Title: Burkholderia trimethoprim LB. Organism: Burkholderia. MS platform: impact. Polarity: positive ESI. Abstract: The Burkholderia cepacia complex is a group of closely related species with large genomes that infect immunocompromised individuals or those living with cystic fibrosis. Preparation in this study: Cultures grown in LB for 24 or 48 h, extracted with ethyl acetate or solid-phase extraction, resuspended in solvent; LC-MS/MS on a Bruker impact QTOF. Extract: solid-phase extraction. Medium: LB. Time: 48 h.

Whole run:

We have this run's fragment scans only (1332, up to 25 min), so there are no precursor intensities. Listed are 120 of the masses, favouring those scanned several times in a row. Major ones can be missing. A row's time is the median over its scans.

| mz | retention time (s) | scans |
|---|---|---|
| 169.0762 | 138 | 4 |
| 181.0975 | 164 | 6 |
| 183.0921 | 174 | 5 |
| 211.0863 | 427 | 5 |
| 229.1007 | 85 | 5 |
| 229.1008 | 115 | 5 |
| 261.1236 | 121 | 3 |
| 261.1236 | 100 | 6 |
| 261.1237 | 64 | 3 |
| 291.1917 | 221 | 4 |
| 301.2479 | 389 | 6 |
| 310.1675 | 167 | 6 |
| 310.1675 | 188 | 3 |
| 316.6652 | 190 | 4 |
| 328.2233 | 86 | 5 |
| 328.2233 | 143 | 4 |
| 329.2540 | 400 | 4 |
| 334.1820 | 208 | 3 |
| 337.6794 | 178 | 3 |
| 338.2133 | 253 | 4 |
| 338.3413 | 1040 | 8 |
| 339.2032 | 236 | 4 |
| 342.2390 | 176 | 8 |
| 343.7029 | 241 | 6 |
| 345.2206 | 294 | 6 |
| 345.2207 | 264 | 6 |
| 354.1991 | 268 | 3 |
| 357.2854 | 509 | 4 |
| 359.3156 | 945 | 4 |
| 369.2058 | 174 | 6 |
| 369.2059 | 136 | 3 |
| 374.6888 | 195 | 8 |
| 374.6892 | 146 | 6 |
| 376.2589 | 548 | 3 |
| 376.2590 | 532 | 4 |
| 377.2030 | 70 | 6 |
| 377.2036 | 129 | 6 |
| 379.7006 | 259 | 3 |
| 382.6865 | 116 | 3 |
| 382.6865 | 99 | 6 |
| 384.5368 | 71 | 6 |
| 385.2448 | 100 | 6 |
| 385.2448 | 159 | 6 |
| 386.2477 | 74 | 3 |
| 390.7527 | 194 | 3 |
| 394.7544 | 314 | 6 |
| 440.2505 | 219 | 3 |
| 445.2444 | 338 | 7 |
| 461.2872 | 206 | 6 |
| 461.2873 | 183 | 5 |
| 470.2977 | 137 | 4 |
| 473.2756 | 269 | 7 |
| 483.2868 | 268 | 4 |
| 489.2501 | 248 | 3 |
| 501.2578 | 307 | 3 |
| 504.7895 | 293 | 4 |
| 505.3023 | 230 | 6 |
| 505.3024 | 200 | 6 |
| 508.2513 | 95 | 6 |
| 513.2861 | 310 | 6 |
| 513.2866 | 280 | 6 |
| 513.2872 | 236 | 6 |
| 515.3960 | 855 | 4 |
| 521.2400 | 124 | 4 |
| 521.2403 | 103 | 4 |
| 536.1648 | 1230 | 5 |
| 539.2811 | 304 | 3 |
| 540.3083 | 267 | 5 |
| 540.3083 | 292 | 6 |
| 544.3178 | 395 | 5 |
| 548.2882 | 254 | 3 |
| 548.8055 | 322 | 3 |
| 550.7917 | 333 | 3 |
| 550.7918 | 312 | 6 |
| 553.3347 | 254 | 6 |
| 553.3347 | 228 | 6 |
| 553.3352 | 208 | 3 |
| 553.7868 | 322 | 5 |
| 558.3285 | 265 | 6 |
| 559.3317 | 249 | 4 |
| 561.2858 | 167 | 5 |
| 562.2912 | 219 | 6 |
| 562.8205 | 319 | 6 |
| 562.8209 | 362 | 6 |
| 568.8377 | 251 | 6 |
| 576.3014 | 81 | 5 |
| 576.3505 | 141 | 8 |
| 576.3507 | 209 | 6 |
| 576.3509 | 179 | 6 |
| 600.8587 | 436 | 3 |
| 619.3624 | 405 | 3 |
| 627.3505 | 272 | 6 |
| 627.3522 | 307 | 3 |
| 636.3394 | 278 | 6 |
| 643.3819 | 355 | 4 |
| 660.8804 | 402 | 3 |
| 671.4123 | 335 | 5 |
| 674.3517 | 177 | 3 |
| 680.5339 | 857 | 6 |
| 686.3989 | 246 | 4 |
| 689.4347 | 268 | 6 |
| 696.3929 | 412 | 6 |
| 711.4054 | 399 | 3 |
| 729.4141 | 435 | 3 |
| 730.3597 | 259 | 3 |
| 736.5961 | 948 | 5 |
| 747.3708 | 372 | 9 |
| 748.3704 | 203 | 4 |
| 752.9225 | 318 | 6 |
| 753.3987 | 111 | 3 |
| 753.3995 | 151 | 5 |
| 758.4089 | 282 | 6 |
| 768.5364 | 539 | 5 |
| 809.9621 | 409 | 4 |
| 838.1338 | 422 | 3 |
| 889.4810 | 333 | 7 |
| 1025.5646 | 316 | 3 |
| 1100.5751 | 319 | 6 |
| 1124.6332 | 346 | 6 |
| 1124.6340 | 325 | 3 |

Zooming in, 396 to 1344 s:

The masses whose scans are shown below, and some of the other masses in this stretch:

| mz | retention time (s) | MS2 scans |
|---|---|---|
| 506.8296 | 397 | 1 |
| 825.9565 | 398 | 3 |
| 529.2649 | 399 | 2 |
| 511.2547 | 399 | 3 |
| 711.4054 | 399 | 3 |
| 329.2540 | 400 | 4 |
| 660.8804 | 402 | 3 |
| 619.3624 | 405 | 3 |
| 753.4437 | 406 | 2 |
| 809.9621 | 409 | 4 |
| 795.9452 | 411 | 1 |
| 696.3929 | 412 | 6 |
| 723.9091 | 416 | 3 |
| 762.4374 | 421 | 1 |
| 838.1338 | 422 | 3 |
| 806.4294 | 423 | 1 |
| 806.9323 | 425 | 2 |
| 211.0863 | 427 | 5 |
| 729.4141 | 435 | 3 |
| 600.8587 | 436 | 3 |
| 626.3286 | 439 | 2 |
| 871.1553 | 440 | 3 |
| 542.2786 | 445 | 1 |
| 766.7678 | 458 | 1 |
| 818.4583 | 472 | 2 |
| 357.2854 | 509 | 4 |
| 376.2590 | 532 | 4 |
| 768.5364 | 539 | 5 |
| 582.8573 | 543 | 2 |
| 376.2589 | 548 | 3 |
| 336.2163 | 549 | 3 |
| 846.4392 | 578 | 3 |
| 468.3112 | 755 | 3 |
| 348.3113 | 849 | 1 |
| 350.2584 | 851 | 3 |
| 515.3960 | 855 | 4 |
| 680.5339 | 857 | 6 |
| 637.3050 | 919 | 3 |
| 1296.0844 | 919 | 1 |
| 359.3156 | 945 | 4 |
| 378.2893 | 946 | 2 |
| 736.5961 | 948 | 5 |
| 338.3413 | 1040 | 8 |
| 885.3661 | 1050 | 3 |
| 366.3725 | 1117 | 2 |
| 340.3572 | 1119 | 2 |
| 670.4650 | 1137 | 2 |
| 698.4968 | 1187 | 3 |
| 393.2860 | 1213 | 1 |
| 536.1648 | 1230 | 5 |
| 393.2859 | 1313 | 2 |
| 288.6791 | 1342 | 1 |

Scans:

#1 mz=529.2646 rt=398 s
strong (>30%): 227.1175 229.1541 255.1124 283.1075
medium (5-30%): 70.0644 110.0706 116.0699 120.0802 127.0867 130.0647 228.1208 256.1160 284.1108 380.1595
Ion formula probably C27H37N4O7+. Another ion of the same compound would help confirm this.
Annotated peaks: 70.0644 = C4H8N+; 110.0706 = C5H8N3+; 116.0699 = C5H10NO2+; 127.0867 = C6H11N2O+; 130.0647 = C9H8N+; 227.1175 = C14H15N2O+; 229.1541 = C11H21N2O3+; 255.1124 = C15H15N2O2+; 283.1075 = C16H15N2O3+; 380.1595 = C21H22N3O4+ (C6H15NO3 lost)

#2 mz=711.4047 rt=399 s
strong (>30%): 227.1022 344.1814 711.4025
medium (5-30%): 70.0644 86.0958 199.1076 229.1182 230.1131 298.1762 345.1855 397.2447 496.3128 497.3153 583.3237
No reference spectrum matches. No confident formula. Small ions: 86.0958 C5H12N+, 70.0644 C4H8N+. Commonly read as 70.0644 (proline immonium), though other structures fit.

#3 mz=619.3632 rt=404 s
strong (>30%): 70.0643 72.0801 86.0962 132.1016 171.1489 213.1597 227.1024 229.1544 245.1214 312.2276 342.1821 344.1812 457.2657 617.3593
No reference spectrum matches. No confident formula. Small ions: 171.1489 C9H19N2O+, 132.1016 C6H14NO2+, 86.0962 C5H12N+, 72.0801 C4H10N+. Commonly read as 86.0962 (leucine or isoleucine immonium), though other structures fit.

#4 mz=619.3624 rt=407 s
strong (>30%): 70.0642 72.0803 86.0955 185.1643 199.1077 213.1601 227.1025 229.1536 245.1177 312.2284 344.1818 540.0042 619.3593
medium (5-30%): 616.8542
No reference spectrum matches. No confident formula. Small ions: 72.0803 C4H10N+.

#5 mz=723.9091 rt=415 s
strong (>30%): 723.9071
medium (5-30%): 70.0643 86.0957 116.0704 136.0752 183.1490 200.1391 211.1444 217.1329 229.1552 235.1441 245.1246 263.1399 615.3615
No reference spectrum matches. No confident formula. Small ions: 116.0704 C5H10NO2+, 86.0957 C5H12N+. Commonly read as 86.0957 (leucine or isoleucine immonium), though other structures fit.

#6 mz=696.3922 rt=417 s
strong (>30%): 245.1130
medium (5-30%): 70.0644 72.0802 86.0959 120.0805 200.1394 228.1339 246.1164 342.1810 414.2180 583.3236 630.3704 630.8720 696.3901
Ion formula probably C32H54N7O10+. A better scan would help confirm this.
Annotated peaks: 70.0644 = C4H8N+; 72.0802 = C4H10N+; 86.0959 = C5H12N+; 200.1394 = C9H18N3O2+; 228.1339 = C10H18N3O3+; 245.1130 = C10H17N2O5+; 342.1810 = C19H24N3O3+; 414.2180 = C14H32N5O9+; 630.3704 = C29H52N5O10+ (C3H2N2 lost); 696.3901 = C32H54N7O10+ (precursor)

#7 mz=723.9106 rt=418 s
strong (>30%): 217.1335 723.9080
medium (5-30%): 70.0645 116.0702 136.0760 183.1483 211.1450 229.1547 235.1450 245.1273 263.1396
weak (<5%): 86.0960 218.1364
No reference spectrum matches. No confident formula. Small ions: 136.0760 C8H10NO+, 116.0702 C5H10NO2+, 86.0960 C5H12N+, 70.0645 C4H8N+. Commonly read as 136.0760 (tyrosine immonium), 70.0645 (proline immonium), though other structures fit.

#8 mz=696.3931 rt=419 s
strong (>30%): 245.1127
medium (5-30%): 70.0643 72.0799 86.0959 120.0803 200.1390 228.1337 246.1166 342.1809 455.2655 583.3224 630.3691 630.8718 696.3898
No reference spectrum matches. No confident formula. Small ions: 86.0959 C5H12N+.

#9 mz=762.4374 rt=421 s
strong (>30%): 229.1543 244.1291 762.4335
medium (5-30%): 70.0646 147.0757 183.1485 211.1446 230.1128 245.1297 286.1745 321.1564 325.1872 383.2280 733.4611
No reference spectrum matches. No confident formula. Small ions: 147.0757 C5H11N2O3+, 70.0646 C4H8N+. Commonly read as 70.0646 (proline immonium), though other structures fit.

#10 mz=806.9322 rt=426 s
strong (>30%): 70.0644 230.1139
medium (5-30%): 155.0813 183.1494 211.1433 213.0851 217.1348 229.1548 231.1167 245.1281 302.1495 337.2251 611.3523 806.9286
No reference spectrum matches. No confident formula. Small ions: 155.0813 C7H11N2O2+, 70.0644 C4H8N+. Commonly read as 70.0644 (proline immonium), though other structures fit.

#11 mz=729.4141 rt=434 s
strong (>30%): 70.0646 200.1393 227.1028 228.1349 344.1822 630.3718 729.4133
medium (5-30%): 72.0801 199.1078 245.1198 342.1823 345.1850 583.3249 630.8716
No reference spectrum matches. No confident formula. Small ions: 72.0801 C4H10N+, 70.0646 C4H8N+. Commonly read as 70.0646 (proline immonium), though other structures fit.

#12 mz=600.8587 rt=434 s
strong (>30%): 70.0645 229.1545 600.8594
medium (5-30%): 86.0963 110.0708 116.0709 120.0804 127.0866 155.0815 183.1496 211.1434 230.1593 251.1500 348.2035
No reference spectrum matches. No confident formula. Small ions: 155.0815 C7H11N2O2+, 127.0866 C6H11N2O+, 116.0709 C5H10NO2+, 110.0708 C5H8N3+, 86.0963 C5H12N+, 70.0645 C4H8N+. Commonly read as 70.0645 (proline immonium), though other structures fit.

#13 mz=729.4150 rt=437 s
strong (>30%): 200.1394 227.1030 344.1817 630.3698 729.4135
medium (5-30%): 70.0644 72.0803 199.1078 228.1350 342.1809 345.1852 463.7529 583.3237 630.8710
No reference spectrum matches. No confident formula. Small ions: 72.0803 C4H10N+, 70.0644 C4H8N+. Commonly read as 70.0644 (proline immonium), though other structures fit.

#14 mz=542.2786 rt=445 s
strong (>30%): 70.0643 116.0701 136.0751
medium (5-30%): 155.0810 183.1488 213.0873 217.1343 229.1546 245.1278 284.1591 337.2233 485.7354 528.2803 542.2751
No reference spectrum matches. No confident formula. Small ions: 116.0701 C5H10NO2+.

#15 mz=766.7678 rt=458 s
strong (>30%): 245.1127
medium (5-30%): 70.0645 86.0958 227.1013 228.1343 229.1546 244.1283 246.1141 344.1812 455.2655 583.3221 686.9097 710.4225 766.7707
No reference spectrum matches. No confident formula. Small ions: 86.0958 C5H12N+, 70.0645 C4H8N+. Commonly read as 70.0645 (proline immonium), though other structures fit.

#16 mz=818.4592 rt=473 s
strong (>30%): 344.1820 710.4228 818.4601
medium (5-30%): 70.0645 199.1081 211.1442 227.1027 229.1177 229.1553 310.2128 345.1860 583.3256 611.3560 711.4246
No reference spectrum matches. No confident formula. Small ions: 70.0645 C4H8N+.

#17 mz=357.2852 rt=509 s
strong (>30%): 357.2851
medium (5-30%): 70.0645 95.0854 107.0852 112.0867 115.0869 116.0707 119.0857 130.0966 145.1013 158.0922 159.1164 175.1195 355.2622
[M+H]+ of C18H36N4O3; probably Arg-C12:0, CCCCCCCCCCCC(=O)NC(CCCNC(=N)N)C(=O)O or a near isomer.
Structure candidates for C18H36N4O3 [M+H]+, most likely first: Arg-C12:0, CCCCCCCCCCCC(=O)NC(CCCNC(=N)N)C(=O)O: 0.18; not listed: 0.82
Annotated peaks: 70.0645 = C4H8N+; 95.0854 = C7H11+; 107.0852 = C8H11+; 112.0867 = C5H10N3+; 115.0869 = C5H11N2O+; 116.0707 = C5H10NO2+; 119.0857 = C9H11+; 130.0966 = C5H12N3O+; 145.1013 = C11H13+; 158.0922 = C6H12N3O2+ (C12H25NO lost); 159.1164 = C12H15+; 175.1195 = C6H15N4O2+ (C12H22O lost); 357.2851 = C18H37N4O3+ (precursor)

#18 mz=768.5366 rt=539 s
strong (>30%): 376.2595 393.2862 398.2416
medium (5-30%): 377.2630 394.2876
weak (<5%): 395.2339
Ion formula probably C42H70N7O6+. Another ion of the same compound would help confirm this.
Annotated peaks: 376.2595 = C21H34N3O3+; 393.2862 = C21H37N4O3+; 395.2339 = C24H31N2O3+

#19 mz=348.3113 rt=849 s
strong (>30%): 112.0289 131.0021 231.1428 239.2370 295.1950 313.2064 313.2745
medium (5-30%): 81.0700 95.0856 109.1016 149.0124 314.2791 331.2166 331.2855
Likely the lipid MG 16:0 (C19H38O4, [M+NH4]+). Much of the strong signal is not assigned to this ion.

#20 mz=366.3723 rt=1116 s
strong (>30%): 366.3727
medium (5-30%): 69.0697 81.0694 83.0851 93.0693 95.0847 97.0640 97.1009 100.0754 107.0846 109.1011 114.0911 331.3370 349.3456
Likely formula C24H47NO ([M+H]+, ion C24H48NO+).
Annotated peaks: 69.0697 = C5H9+; 81.0694 = C6H9+; 83.0851 = C6H11+; 93.0693 = C7H9+; 95.0847 = C7H11+; 97.0640 = C6H9O+; 97.1009 = C7H13+; 100.0754 = C5H10NO+; 107.0846 = C8H11+; 109.1011 = C8H13+; 114.0911 = C6H12NO+; 331.3370 = C24H43+ (H2O + NH3 lost); 349.3456 = C24H45O+ (NH3 lost); 366.3727 = C24H48NO+ (precursor)

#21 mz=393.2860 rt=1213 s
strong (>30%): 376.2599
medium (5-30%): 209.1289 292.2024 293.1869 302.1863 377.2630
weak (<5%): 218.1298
Tentatively CC(C)(C)C(=O)Nc1cc(NC(=O)C(C)(C)C)cc(NC(=O)C(C)(C)C)c1 or a related isomer (C21H33N3O3, [M+NH4]+).
Structure candidates for C21H33N3O3 [M+NH4]+, most likely first: CC(C)(C)C(=O)Nc1cc(NC(=O)C(C)(C)C)cc(NC(=O)C(C)(C)C)c1: 0.39; N-[3,5-bis(2-methylbutanoylamino)phenyl]-2-methylbutanamide, CCC(C)C(=O)Nc1cc(NC(=O)C(C)CC)cc(NC(=O)C(C)CC)c1: 0.05; not listed: 0.56
Annotated peaks: 209.1289 = C11H17N2O2+ (C10H20N2O lost); 292.2024 = C16H26N3O2+ (C5H11NO lost); 293.1869 = C16H25N2O3+ (C5H12N2 lost); 302.1863 = C19H26O3+•; 376.2599 = C21H34N3O3+ (NH3 lost)

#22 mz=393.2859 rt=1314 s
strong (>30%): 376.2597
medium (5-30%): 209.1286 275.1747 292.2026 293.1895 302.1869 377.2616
Tentatively CC(C)(C)C(=O)Nc1cc(NC(=O)C(C)(C)C)cc(NC(=O)C(C)(C)C)c1 or a related isomer (C21H33N3O3, [M+NH4]+).
Structure candidates for C21H33N3O3 [M+NH4]+, most likely first: CC(C)(C)C(=O)Nc1cc(NC(=O)C(C)(C)C)cc(NC(=O)C(C)(C)C)c1: 0.39; N-[3,5-bis(2-methylbutanoylamino)phenyl]-2-methylbutanamide, CCC(C)C(=O)Nc1cc(NC(=O)C(C)CC)cc(NC(=O)C(C)CC)c1: 0.05; not listed: 0.56
Annotated peaks: 209.1286 = C11H17N2O2+ (C10H20N2O lost); 275.1747 = C16H23N2O2+ (C5H14N2O lost); 292.2026 = C16H26N3O2+ (C5H11NO lost); 302.1869 = C19H26O3+•; 376.2597 = C21H34N3O3+ (NH3 lost)

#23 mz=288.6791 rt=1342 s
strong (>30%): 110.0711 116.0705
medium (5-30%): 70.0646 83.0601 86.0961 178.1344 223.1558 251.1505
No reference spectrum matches. No confident formula. Small ions: 86.0961 C5H12N+, 83.0601 C4H7N2+, 70.0646 C4H8N+. Commonly read as 70.0646 (proline immonium), though other structures fit.

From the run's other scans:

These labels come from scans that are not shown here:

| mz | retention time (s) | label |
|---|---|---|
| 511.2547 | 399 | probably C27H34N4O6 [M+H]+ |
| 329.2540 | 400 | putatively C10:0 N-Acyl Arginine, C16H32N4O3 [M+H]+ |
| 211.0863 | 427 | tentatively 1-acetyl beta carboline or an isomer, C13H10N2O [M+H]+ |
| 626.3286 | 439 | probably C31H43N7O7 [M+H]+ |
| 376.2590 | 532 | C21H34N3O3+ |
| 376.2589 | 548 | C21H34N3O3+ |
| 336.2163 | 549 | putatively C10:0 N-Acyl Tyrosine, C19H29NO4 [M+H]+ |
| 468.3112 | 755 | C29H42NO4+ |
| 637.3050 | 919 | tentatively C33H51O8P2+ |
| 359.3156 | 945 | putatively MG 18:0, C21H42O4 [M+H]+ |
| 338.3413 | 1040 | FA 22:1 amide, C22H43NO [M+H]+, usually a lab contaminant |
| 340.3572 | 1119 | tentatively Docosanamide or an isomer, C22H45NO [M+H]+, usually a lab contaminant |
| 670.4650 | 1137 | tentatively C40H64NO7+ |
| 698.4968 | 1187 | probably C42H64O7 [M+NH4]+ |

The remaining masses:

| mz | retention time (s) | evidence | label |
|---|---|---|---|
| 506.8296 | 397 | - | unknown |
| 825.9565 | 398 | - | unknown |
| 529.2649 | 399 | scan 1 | tentatively C27H37N4O7+ |
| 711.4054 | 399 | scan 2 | unknown |
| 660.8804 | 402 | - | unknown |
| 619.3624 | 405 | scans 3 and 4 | unknown |
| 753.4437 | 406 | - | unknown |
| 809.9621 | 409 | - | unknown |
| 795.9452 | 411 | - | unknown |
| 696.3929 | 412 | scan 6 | tentatively C32H54N7O10+ |
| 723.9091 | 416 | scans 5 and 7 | unknown |
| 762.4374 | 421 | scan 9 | unknown |
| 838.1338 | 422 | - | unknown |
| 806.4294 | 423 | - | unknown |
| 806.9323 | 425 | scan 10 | unknown |
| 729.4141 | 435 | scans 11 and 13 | unknown |
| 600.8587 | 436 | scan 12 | unknown |
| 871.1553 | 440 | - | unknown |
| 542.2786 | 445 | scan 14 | unknown |
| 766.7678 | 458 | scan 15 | unknown |
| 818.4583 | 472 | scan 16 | unknown |
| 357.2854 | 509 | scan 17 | likely Arg-C12:0 or an isomer, C18H36N4O3 [M+H]+ |
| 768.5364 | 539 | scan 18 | tentatively C42H70N7O6+ |
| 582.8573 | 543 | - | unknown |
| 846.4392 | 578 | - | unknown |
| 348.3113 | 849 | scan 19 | likely MG 16:0, C19H38O4 [M+NH4]+ (the spectrum may be mixed) |
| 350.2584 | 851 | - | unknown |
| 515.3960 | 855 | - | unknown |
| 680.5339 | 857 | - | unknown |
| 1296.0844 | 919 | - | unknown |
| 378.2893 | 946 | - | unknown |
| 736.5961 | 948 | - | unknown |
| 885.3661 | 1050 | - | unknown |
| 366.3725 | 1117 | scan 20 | probably C24H47NO [M+H]+ |
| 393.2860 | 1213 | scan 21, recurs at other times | tentatively CC(C)(C)C(=O)Nc1cc(NC(=O)C(C)(C)C)cc(NC(=O)C(C)(C)C)c1 or an isomer, C21H33N3O3 [M+NH4]+, usually a lab contaminant (perhaps background, or a peak's tail) |
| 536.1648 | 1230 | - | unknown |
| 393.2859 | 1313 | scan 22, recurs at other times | tentatively CC(C)(C)C(=O)Nc1cc(NC(=O)C(C)(C)C)cc(NC(=O)C(C)(C)C)c1 or an isomer, C21H33N3O3 [M+NH4]+, usually a lab contaminant (perhaps background, or a peak's tail) |
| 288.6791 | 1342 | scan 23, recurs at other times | unknown (perhaps background, or a peak's tail) |